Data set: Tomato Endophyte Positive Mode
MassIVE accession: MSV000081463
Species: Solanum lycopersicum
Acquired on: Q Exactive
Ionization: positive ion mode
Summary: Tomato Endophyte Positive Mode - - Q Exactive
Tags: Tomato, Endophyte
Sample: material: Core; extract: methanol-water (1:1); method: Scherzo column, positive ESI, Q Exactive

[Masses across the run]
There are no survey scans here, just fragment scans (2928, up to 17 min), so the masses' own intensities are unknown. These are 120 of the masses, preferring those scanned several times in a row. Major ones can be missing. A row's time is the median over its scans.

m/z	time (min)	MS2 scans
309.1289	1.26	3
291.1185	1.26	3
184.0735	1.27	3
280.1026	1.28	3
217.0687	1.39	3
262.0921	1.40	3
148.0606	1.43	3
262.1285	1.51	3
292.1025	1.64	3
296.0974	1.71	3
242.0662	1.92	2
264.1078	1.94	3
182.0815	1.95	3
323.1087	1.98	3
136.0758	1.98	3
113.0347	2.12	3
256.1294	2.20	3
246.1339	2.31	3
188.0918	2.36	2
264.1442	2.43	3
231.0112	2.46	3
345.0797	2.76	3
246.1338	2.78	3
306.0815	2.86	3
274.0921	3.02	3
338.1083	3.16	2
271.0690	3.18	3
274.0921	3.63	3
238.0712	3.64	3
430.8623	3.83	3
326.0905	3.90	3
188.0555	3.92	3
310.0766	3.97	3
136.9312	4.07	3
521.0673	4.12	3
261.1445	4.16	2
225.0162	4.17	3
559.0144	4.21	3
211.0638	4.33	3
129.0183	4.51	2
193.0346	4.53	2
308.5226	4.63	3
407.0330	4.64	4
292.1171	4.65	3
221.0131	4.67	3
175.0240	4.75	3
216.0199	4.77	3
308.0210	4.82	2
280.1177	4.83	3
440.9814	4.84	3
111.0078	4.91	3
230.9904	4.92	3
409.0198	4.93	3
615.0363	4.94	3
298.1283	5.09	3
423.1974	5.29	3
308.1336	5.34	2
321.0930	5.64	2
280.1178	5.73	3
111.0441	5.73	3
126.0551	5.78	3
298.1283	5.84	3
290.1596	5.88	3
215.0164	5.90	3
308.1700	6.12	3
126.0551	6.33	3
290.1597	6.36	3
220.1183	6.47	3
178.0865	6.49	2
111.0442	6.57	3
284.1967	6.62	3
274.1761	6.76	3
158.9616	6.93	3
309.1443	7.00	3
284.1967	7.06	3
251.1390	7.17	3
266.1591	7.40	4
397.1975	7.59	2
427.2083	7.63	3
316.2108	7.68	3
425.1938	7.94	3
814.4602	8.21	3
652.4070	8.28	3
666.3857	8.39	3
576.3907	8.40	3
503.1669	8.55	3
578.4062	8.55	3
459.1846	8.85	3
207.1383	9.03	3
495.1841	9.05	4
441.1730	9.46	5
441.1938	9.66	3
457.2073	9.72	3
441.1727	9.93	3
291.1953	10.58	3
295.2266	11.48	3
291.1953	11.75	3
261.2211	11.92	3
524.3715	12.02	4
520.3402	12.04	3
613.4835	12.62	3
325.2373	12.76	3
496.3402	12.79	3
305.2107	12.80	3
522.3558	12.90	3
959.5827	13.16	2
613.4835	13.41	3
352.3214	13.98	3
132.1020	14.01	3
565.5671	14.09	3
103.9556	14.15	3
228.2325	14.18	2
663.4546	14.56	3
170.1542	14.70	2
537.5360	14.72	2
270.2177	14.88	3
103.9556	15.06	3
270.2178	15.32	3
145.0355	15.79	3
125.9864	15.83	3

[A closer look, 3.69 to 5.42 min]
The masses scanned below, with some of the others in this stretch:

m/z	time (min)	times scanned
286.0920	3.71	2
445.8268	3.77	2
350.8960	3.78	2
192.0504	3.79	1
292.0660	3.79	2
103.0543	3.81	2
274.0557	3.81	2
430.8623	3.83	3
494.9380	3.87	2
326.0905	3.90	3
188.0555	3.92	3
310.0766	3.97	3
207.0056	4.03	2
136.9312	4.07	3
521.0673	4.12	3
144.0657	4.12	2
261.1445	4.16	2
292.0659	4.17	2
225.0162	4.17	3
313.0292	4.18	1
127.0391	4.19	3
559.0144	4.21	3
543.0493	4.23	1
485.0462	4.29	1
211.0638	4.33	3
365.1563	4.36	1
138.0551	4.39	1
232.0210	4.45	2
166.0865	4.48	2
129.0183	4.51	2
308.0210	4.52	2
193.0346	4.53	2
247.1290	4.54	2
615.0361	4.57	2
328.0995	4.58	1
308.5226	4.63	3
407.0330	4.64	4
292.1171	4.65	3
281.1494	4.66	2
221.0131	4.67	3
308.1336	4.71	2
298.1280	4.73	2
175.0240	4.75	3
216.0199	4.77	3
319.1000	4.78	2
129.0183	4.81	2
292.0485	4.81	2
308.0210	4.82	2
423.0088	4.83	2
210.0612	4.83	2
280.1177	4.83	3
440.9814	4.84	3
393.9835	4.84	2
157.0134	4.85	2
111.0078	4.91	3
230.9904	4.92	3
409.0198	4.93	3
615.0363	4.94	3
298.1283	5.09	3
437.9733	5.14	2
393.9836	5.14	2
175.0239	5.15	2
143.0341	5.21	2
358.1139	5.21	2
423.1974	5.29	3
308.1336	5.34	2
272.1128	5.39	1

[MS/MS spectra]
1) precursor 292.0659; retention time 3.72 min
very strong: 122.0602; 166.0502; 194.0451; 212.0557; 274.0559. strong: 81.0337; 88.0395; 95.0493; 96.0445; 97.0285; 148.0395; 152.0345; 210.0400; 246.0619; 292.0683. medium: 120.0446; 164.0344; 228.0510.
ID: Formula only (level 4): ion C10H14NO9+; adduct uncertain.
Peak formulas, by exact mass: 292.0683: C10H14NO9+ precursor | 274.0559: C10H12NO8+ | 246.0619: C9H12NO7+ | 228.0510: C9H10NO6+ | 212.0557: C9H10NO5+ | 210.0400: C9H8NO5+ | 194.0451: C9H8NO4+ | 166.0502: C8H8NO3+ | 164.0344: C8H6NO3+ | 152.0345: C7H6NO3+ | 148.0395: C8H6NO2+ | 122.0602: C7H8NO+ | 120.0446: C7H6NO+ | 97.0285: C5H5O2+ | 96.0445: C5H6NO+ | 95.0493: C6H7O+ | 88.0395: C3H6NO2+ | 81.0337: C5H5O+

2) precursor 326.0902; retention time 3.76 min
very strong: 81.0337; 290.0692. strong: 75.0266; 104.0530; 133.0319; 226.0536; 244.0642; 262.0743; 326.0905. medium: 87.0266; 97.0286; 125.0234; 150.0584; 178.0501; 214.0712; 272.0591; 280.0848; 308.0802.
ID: Likely formula C11H19NO8S ([M+H]+, ion C11H20NO8S+). Confidence 0.99. Likely class: Carboxylic acids and derivatives.
Possible structures for C11H19NO8S [M+H]+ (probability): CSCCC(NC(=O)C1OC(O)C(O)C(O)C1O)C(=O)O (in silico), p=0.17 | none of these, p=0.83
Peak formulas, by exact mass: 326.0905: C11H20NO8S+ precursor | 308.0802: C11H18NO7S+ | 290.0692: C11H16NO6S+ | 280.0848: C10H18NO6S+ | 272.0591: C11H14NO5S+ | 262.0743: C10H16NO5S+ | 244.0642: C10H14NO4S+ | 226.0536: C10H12NO3S+ | 214.0712: C9H12NO5+ | 178.0501: C9H8NO3+ | 150.0584: C5H12NO2S+ | 133.0319: C5H9O2S+ | 125.0234: C6H5O3+ | 104.0530: C4H10NS+ | 97.0286: C5H5O2+ | 87.0266: C4H7S+ | 81.0337: C5H5O+ | 75.0266: C3H7S+

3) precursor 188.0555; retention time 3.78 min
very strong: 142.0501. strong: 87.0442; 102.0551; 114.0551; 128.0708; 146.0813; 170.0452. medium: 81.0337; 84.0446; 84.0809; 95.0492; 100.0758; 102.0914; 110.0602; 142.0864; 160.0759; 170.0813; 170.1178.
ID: The ion is C7H10NO5+. Confidence 0.99. Likely class: Carboxylic acids and derivatives.
Possible structures for C7H9NO5 [M+H]+ (probability): Macpca, O=C(O)CC(=O)NC1(C(=O)O)CC1, p=0.22 | none of these, p=0.78
Peak formulas, by exact mass: 170.0452: C7H8NO4+ | 142.0501: C6H8NO3+ | 114.0551: C5H8NO2+ | 110.0602: C6H8NO+ | 102.0551: C4H8NO2+ | 100.0758: C5H10NO+ | 95.0492: C6H7O+ | 87.0442: C4H7O2+ | 84.0446: C4H6NO+ | 81.0337: C5H5O+

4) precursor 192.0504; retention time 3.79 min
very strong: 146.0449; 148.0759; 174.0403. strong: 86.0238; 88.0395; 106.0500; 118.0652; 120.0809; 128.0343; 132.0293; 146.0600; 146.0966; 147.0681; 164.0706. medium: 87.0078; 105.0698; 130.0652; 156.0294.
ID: Likely formula C6H9NO6 ([M+H]+, ion C6H10NO6+). Confidence 0.98. Likely class: Carboxylic acids and derivatives.
Possible structures for C6H9NO6 [M+H]+ (probability): 2-amino-3-(2-carboxyacetyl)oxypropanoic acid, NC(COC(=O)CC(=O)O)C(=O)O, p=0.15 | O=C(O)CC(=O)NC(CO)C(=O)O (in silico), p=0.07 | none of these, p=0.78
Peak formulas, by exact mass: 174.0403: C6H8NO5+ | 156.0294: C6H6NO4+ | 146.0449: C5H8NO4+ | 132.0293: C4H6NO4+ | 128.0343: C5H6NO3+ | 106.0500: C3H8NO3+ | 88.0395: C3H6NO2+ | 87.0078: C3H3O3+ | 86.0238: C3H4NO2+

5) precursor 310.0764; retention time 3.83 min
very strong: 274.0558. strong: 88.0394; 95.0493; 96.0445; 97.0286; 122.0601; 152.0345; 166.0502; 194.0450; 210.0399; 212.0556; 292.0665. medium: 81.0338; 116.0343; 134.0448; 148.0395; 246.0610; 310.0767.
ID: Best ion formula, uncertain: C10H16NO10+. Confidence 0.59.
Peak formulas, by exact mass: 310.0767: C10H16NO10+ precursor | 292.0665: C10H14NO9+ | 274.0558: C10H12NO8+ | 246.0610: C9H12NO7+ | 212.0556: C9H10NO5+ | 210.0399: C9H8NO5+ | 194.0450: C9H8NO4+ | 166.0502: C8H8NO3+ | 152.0345: C7H6NO3+ | 148.0395: C8H6NO2+ | 134.0448: C4H8NO4+ | 122.0601: C7H8NO+ | 116.0343: C4H6NO3+ | 97.0286: C5H5O2+ | 96.0445: C5H6NO+ | 95.0493: C6H7O+ | 88.0394: C3H6NO2+ | 81.0338: C5H5O+

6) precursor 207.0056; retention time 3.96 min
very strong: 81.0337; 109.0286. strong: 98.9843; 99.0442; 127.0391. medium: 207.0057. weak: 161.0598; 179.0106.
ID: The ion is C6H8O6P+. Confidence 1.00.
Peak formulas, by exact mass: 207.0057: C6H8O6P+ precursor | 127.0391: C6H7O3+ | 109.0286: C6H5O2+ | 99.0442: C5H7O2+ | 98.9843: H4O4P+ | 81.0337: C5H5O+

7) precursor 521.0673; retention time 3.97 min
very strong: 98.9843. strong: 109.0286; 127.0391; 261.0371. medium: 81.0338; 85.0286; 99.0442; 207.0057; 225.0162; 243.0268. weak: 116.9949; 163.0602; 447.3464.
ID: The ion is C12H27O18P2+. Confidence 0.99. Likely class: Organooxygen compounds.
Peak formulas, by exact mass: 261.0371: C6H14O9P+ | 243.0268: C6H12O8P+ | 225.0162: C6H10O7P+ | 207.0057: C6H8O6P+ | 127.0391: C6H7O3+ | 109.0286: C6H5O2+ | 99.0442: C5H7O2+ | 98.9843: H4O4P+ | 85.0286: C4H5O2+ | 81.0338: C5H5O+

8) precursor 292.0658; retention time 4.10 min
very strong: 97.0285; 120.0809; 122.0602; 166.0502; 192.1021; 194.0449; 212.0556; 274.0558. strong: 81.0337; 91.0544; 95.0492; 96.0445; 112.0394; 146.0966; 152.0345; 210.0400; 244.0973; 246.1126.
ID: Formula only (level 4): ion C10H14NO9+; adduct uncertain.
Peak formulas, by exact mass: 274.0558: C10H12NO8+ | 212.0556: C9H10NO5+ | 210.0400: C9H8NO5+ | 194.0449: C9H8NO4+ | 166.0502: C8H8NO3+ | 152.0345: C7H6NO3+ | 122.0602: C7H8NO+ | 112.0394: C5H6NO2+ | 97.0285: C5H5O2+ | 96.0445: C5H6NO+ | 95.0492: C6H7O+ | 91.0544: C7H7+ | 81.0337: C5H5O+

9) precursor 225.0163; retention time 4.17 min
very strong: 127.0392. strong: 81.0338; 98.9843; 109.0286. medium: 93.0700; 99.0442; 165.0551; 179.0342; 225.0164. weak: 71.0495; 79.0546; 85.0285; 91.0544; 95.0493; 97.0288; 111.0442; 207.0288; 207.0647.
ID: The ion is C6H10O7P+. Confidence 0.96.
Possible structures (probability): O=P1(O)OCC2OC(O)C(O)C(O)C2O1 as [M+H-H2O]+, p=0.06 | O=C1C=CC(C(O)COP(=O)(O)O)O1 as [M+H]+, p=0.04 | O=C1COP(=O)(O)OCC(O)C(O)C1O as [M+H-H2O]+, p=0.04 | none of these, p=0.86
Peak formulas, by exact mass: 225.0164: C6H10O7P+ precursor | 127.0392: C6H7O3+ | 109.0286: C6H5O2+ | 99.0442: C5H7O2+ | 98.9843: H4O4P+ | 81.0338: C5H5O+

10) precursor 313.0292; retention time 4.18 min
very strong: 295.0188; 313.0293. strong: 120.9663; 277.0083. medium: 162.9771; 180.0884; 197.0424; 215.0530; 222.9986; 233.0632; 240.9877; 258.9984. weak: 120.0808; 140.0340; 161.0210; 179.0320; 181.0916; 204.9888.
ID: Level 3: related to the [M+Na]+ ion of Glucose 6-phosphate, O=P(O)(O)OCC1OC(O)C(O)C(O)C1O, with +CH2O (+30.0106 Da). Ion C7H15NaO10P+, neutral C7H15O10P. Treat the relationship as a lead only.
Peak formulas, by exact mass: 313.0293: C7H15NaO10P+ precursor | 295.0188: C7H13NaO9P+ | 233.0632: C7H14NaO7+ | 222.9986: C4H9NaO7P+ | 215.0530: C7H12NaO6+ | 162.9771: C2H5NaO5P+

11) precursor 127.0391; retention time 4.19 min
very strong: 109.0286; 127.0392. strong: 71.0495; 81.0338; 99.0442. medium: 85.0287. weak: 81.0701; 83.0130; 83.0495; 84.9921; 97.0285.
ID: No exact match. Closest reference: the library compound, Cc1cc(O)c(C)o1 ([M+H]+ 113.0597), shifted by +13.9793 (+O -H2). So [M+H]+ of C6H6O3. Suggests CH2 oxidized to a carbonyl. The formula is firmer than the structure.
Peak formulas, by exact mass: 127.0392: C6H7O3+ precursor | 109.0286: C6H5O2+ | 99.0442: C5H7O2+ | 85.0287: C4H5O2+ | 84.9921: C3HO3+ | 83.0130: C4H3O2+ | 81.0338: C5H5O+ | 71.0495: C4H7O+

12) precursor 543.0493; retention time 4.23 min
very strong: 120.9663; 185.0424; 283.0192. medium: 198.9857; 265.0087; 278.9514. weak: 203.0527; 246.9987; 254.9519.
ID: The ion is C12H26NaO18P2+. Confidence 0.98.
Peak formulas, by exact mass: 283.0192: C6H13NaO9P+ | 265.0087: C6H11NaO8P+ | 185.0424: C6H10NaO5+

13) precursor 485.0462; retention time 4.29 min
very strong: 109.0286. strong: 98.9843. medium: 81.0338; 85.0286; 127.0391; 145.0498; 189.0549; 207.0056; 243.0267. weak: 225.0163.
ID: The ion is C12H23O16P2+. Confidence 0.92.
Possible structures for C12H24O17P2 [M+H-H2O]+ (probability): O=P(O)(O)OCC1OC(OC2C(COP(=O)(O)O)OC(O)C(O)C2O)C(O)C(O)C1O, p=0.14 | O=P(O)(O)OCC1OC(OP(=O)(O)OCC2OC(O)C(O)C(O)C2O)C(O)C(O)C1O, p=0.10 | none of these, p=0.76
Peak formulas, by exact mass: 243.0267: C6H12O8P+ | 207.0056: C6H8O6P+ | 189.0549: C11H9O3+ | 145.0498: C6H9O4+ | 127.0391: C6H7O3+ | 109.0286: C6H5O2+ | 98.9843: H4O4P+ | 85.0286: C4H5O2+ | 81.0338: C5H5O+

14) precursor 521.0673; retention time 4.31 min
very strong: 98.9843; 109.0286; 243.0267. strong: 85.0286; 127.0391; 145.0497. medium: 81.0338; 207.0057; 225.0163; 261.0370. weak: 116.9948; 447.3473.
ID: The ion is C12H27O18P2+. Confidence 0.99. Likely class: Organooxygen compounds.
Peak formulas, by exact mass: 261.0370: C6H14O9P+ | 243.0267: C6H12O8P+ | 225.0163: C6H10O7P+ | 207.0057: C6H8O6P+ | 145.0497: C6H9O4+ | 127.0391: C6H7O3+ | 109.0286: C6H5O2+ | 98.9843: H4O4P+ | 85.0286: C4H5O2+ | 81.0338: C5H5O+

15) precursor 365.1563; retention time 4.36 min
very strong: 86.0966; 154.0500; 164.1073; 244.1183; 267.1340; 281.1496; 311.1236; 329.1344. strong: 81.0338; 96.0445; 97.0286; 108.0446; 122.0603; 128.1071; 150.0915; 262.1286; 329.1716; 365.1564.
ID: Likely formula C14H24N2O9 ([M+H]+, ion C14H25N2O9+). Confidence 0.96. Likely class: Carboxylic acids and derivatives.
Possible structures for C14H24N2O9 [M+H]+ (probability): CC(C)CC(NC(=O)C1OC(O)C(O)C(O)C1O)C(=O)NCC(=O)O (in silico), p=0.15 | none of these, p=0.85
Peak formulas, by exact mass: 365.1564: C14H25N2O9+ precursor | 329.1344: C14H21N2O7+ | 311.1236: C14H19N2O6+ | 267.1340: C13H19N2O4+ | 262.1286: C11H20NO6+ | 244.1183: C11H18NO5+ | 164.1073: C10H14NO+ | 154.0500: C7H8NO3+ | 150.0915: C9H12NO+ | 128.1071: C7H14NO+ | 122.0603: C7H8NO+ | 108.0446: C6H6NO+ | 97.0286: C5H5O2+ | 96.0445: C5H6NO+ | 86.0966: C5H12N+ | 81.0338: C5H5O+

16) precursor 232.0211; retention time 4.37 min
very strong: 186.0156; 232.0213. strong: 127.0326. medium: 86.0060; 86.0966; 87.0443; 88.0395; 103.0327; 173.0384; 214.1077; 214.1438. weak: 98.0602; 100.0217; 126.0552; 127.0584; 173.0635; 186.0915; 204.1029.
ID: Likely formula C7H9N3O2S2 ([M+H]+, ion C7H10N3O2S2+). Confidence 0.95.
Possible structures for C7H9N3O2S2 [M+H]+ (probability): O=C(O)C1CSC(N2CCNC2=S)=N1 (in silico), p=0.13 | O=C(O)C1CSC(NC2=NCCS2)=N1 (in silico), p=0.03 | none of these, p=0.84
Peak formulas, by exact mass: 232.0213: C7H10N3O2S2+ precursor | 186.0156: C6H8N3S2+ | 173.0384: C6H9N2O2S+ | 127.0326: C5H7N2S+ | 126.0552: C6H8NO2+ | 103.0327: C3H7N2S+ | 88.0395: C3H6NO2+ | 87.0443: C4H7O2+ | 86.0060: C3H4NS+

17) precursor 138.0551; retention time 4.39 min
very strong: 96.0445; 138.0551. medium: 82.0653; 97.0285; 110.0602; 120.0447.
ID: The ion is C7H8NO2+. Possibly formed in the source. Confidence 0.99.
Peak formulas, by exact mass: 138.0551: C7H8NO2+ precursor | 120.0447: C7H6NO+ | 110.0602: C6H8NO+ | 97.0285: C5H5O2+ | 96.0445: C5H6NO+ | 82.0653: C5H8N+

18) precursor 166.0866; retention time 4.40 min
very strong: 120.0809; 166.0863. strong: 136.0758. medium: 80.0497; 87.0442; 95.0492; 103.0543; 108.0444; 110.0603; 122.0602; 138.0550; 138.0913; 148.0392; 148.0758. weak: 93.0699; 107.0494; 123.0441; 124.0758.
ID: The ion is C9H12NO2+. Confidence 1.00.
Peak formulas, by exact mass: 166.0863: C9H12NO2+ precursor | 148.0758: C9H10NO+ | 138.0913: C8H12NO+ | 138.0550: C7H8NO2+ | 136.0758: C8H10NO+ | 122.0602: C7H8NO+ | 120.0809: C8H10N+ | 110.0603: C6H8NO+ | 108.0444: C6H6NO+ | 103.0543: C8H7+ | 95.0492: C6H7O+ | 87.0442: C4H7O2+ | 80.0497: C5H6N+

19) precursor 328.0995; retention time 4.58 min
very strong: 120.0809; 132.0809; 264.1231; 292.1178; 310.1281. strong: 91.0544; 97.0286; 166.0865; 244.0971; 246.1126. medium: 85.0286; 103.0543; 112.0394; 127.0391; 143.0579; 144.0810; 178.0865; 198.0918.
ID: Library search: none. Formula: undetermined. Low-mass fragments fit 144.0810 C10H10N+, 132.0809 C9H10N+, 127.0391 C6H7O3+, 120.0809 C8H10N+, 112.0394 C5H6NO2+, 103.0543 C8H7+, 97.0286 C5H5O2+, 91.0544 C7H7+, 85.0286 C4H5O2+. Commonly read as 120.0809 (phenylalanine immonium), 91.0544 (benzyl or tropylium), though other structures fit.

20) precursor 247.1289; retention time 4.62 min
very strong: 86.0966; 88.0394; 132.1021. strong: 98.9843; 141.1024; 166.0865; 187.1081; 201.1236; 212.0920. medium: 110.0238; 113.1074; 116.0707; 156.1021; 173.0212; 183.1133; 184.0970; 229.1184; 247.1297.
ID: [M+H]+ of aspartylleucine (C10H18N2O5); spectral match. CC(C)CC(NC(=O)C(N)CC(=O)O)C(=O)O Stereochemistry is not determined. (Organic acids and derivatives > Carboxylic acids and derivatives).
Peak formulas, by exact mass: 247.1297: C10H19N2O5+ precursor | 229.1184: C10H17N2O4+ | 212.0920: C10H14NO4+ | 201.1236: C9H17N2O3+ | 187.1081: C8H15N2O3+ | 184.0970: C9H14NO3+ | 183.1133: C9H15N2O2+ | 166.0865: C9H12NO2+ | 156.1021: C8H14NO2+ | 141.1024: C7H13N2O+ | 132.1021: C6H14NO2+ | 116.0707: C5H10NO2+ | 113.1074: C6H13N2+ | 110.0238: C5H4NO2+ | 88.0394: C3H6NO2+ | 86.0966: C5H12N+

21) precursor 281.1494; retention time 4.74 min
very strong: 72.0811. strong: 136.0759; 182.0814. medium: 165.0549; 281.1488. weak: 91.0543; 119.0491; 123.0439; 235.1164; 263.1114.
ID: Putatively Val-Tyr (C14H20N2O4, [M+H]+): CC(C)C(N)C(=O)NC(Cc1ccc(O)cc1)C(=O)O. Compound class: Organic acids and derivatives / Carboxylic acids and derivatives.
Peak formulas, by exact mass: 281.1488: C14H21N2O4+ precursor | 182.0814: C9H12NO3+ (piece *NC(Cc1ccc(O)cc1)C(=O)O) | 165.0549: C9H9O3+ (piece *C(Cc1ccc(O)cc1)C(=O)O) | 136.0759: C8H10NO+ tyrosine immonium | 123.0439: C7H7O2+ | 119.0491: C8H7O+ | 91.0543: C7H7+ benzyl/tropylium | 72.0811: C4H10N+ valine immonium

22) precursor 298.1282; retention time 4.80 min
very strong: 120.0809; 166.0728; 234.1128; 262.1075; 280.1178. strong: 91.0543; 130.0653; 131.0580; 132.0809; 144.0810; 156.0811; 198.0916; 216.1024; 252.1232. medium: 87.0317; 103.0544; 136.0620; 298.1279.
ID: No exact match. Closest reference: a known compound, O=CC(NC(Cc1ccccc1)C(=O)O)C(O)C(O)C(O)CO ([M+H]+ 328.1391), shifted by -30.0106 (-CH2O). That gives C14H19NO6 ([M+H]+). The formula is firmer than the structure.
Peak formulas, by exact mass: 298.1279: C14H20NO6+ precursor | 280.1178: C14H18NO5+ | 262.1075: C14H16NO4+ | 252.1232: C13H18NO4+ | 234.1128: C13H16NO3+ | 216.1024: C13H14NO2+ | 198.0916: C13H12NO+ | 156.0811: C11H10N+ | 144.0810: C10H10N+ | 132.0809: C9H10N+ | 130.0653: C9H8N+ | 120.0809: C8H10N+ | 103.0544: C8H7+ | 91.0543: C7H7+

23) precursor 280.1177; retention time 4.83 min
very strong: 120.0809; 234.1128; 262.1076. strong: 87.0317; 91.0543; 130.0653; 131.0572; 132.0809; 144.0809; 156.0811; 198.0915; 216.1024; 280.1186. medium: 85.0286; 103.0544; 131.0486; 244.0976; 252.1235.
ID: The ion is C14H18NO5+. Confidence 0.99. Likely class: Carboxylic acids and derivatives.
Peak formulas, by exact mass: 280.1186: C14H18NO5+ precursor | 262.1076: C14H16NO4+ | 252.1235: C13H18NO4+ | 244.0976: C14H14NO3+ | 234.1128: C13H16NO3+ | 216.1024: C13H14NO2+ | 198.0915: C13H12NO+ | 156.0811: C11H10N+ | 144.0809: C10H10N+ | 132.0809: C9H10N+ | 131.0486: C9H7O+ | 130.0653: C9H8N+ | 120.0809: C8H10N+ | 103.0544: C8H7+ | 91.0543: C7H7+ | 85.0286: C4H5O2+

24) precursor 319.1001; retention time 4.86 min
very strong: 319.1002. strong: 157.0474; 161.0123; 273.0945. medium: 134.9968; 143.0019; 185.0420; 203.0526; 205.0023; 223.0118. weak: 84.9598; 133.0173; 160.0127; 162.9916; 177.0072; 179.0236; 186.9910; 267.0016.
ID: Likely formula C11H20O9 ([M+Na]+, ion C11H20NaO9+). Confidence 0.99.
Peak formulas, by exact mass: 319.1002: C11H20NaO9+ precursor | 273.0945: C10H18NaO7+ | 203.0526: C6H12NaO6+ | 185.0420: C6H10NaO5+ | 157.0474: C5H10NaO4+

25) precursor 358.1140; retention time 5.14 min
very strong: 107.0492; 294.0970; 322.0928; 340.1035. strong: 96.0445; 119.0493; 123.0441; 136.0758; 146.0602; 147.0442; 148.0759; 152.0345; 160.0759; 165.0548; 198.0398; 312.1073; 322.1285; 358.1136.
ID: Likely formula C15H19NO9 ([M+H]+, ion C15H20NO9+). Confidence 0.99. Likely class: Carboxylic acids and derivatives.
Possible structures for C15H19NO9 [M+H]+ (probability): O=C(O)C(Cc1ccc(O)cc1)NC(=O)C1OC(O)C(O)C(O)C1O (in silico), p=0.17 | none of these, p=0.83
Peak formulas, by exact mass: 358.1136: C15H20NO9+ precursor | 340.1035: C15H18NO8+ | 322.0928: C15H16NO7+ | 312.1073: C14H18NO7+ | 294.0970: C14H16NO6+ | 198.0398: C8H8NO5+ | 165.0548: C9H9O3+ | 160.0759: C10H10NO+ | 152.0345: C7H6NO3+ | 148.0759: C9H10NO+ | 147.0442: C9H7O2+ | 146.0602: C9H8NO+ | 136.0758: C8H10NO+ | 123.0441: C7H7O2+ | 119.0493: C8H7O+ | 107.0492: C7H7O+ | 96.0445: C5H6NO+

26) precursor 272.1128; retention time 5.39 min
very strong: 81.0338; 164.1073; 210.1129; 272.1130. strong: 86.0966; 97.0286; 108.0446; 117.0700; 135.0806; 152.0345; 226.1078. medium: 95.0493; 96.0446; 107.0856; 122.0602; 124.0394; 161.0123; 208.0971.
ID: The ion is C12H18NO6+. Confidence 0.92.
Peak formulas, by exact mass: 272.1130: C12H18NO6+ precursor | 226.1078: C11H16NO4+ | 210.1129: C11H16NO3+ | 208.0971: C11H14NO3+ | 164.1073: C10H14NO+ | 152.0345: C7H6NO3+ | 135.0806: C9H11O+ | 124.0394: C6H6NO2+ | 122.0602: C7H8NO+ | 117.0700: C9H9+ | 108.0446: C6H6NO+ | 107.0856: C8H11+ | 97.0286: C5H5O2+ | 96.0446: C5H6NO+ | 95.0493: C6H7O+ | 86.0966: C5H12N+ | 81.0338: C5H5O+

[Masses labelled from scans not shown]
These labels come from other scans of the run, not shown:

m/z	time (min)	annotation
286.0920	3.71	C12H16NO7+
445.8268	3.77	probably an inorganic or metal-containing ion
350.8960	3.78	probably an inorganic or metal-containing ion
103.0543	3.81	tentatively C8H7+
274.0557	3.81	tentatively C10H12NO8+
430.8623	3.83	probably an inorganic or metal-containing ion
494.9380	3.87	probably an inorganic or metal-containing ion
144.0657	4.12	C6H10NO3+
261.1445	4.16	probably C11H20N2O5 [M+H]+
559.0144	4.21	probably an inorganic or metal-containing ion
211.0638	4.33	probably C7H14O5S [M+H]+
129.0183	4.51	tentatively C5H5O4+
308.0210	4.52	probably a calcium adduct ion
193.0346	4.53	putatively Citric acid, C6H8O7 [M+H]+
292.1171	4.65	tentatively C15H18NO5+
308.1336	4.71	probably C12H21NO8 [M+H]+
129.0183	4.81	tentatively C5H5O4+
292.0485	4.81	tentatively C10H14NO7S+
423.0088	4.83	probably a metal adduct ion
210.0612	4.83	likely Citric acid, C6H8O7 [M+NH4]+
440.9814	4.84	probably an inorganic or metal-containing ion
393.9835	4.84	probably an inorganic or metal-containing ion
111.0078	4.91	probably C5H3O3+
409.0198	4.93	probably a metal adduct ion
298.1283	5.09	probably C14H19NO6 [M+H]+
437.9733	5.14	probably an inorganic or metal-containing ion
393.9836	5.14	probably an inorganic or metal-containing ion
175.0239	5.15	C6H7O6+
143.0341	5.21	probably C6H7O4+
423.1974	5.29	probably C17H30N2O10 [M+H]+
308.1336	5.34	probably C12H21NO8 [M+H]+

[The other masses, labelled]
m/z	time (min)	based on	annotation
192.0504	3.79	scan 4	probably C6H9NO6 [M+H]+
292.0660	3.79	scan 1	C10H14NO9+
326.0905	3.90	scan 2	probably C11H19NO8S [M+H]+
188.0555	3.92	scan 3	C7H10NO5+
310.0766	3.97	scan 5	tentatively C10H16NO10+
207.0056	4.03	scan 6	C6H8O6P+
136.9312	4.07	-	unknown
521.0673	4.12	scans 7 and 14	C12H27O18P2+
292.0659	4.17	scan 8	C10H14NO9+
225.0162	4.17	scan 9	C6H10O7P+
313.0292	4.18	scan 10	probably C7H15O10P [M+Na]+
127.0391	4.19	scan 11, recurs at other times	probably C6H6O3 [M+H]+ (perhaps background, or a peak's tail)
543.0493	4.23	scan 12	C12H26NaO18P2+
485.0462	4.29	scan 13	C12H23O16P2+
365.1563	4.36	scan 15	probably C14H24N2O9 [M+H]+
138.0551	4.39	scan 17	C7H8NO2+
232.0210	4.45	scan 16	probably C7H9N3O2S2 [M+H]+
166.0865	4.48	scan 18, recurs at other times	C9H12NO2+ (perhaps background, or a peak's tail)
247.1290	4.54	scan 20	putatively aspartylleucine or an isomer, C10H18N2O5 [M+H]+
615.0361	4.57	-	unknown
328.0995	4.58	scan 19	unknown
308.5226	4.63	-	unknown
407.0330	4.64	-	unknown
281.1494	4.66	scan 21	putatively Val-Tyr, C14H20N2O4 [M+H]+
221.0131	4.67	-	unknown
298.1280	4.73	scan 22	probably C14H19NO6 [M+H]+
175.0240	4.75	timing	probably [M+H-H2O]+ of the molecule that gives 210.0612 (likely Citric acid)
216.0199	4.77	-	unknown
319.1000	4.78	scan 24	probably C11H20O9 [M+Na]+
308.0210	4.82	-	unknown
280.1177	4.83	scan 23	C14H18NO5+
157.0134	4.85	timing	probably [M+H-2H2O]+ of the molecule that gives 210.0612 (likely Citric acid)
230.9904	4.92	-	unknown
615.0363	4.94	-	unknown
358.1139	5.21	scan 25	probably C15H19NO9 [M+H]+
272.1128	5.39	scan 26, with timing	probably [M+H-2H2O]+ of the molecule that gives 308.1336 (C12H21NO8)

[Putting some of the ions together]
- At 4.83 min, 3 masses probably come from one molecule, likely Citric acid (C6H8O7): 210.0612 [M+NH4]+, 175.0240 [M+H-H2O]+ and 157.0134 [M+H-2H2O]+.
- At 5.34 min, 2 masses probably come from one molecule, C12H21NO8: 308.1336 [M+H]+ and 272.1128 [M+H-2H2O]+.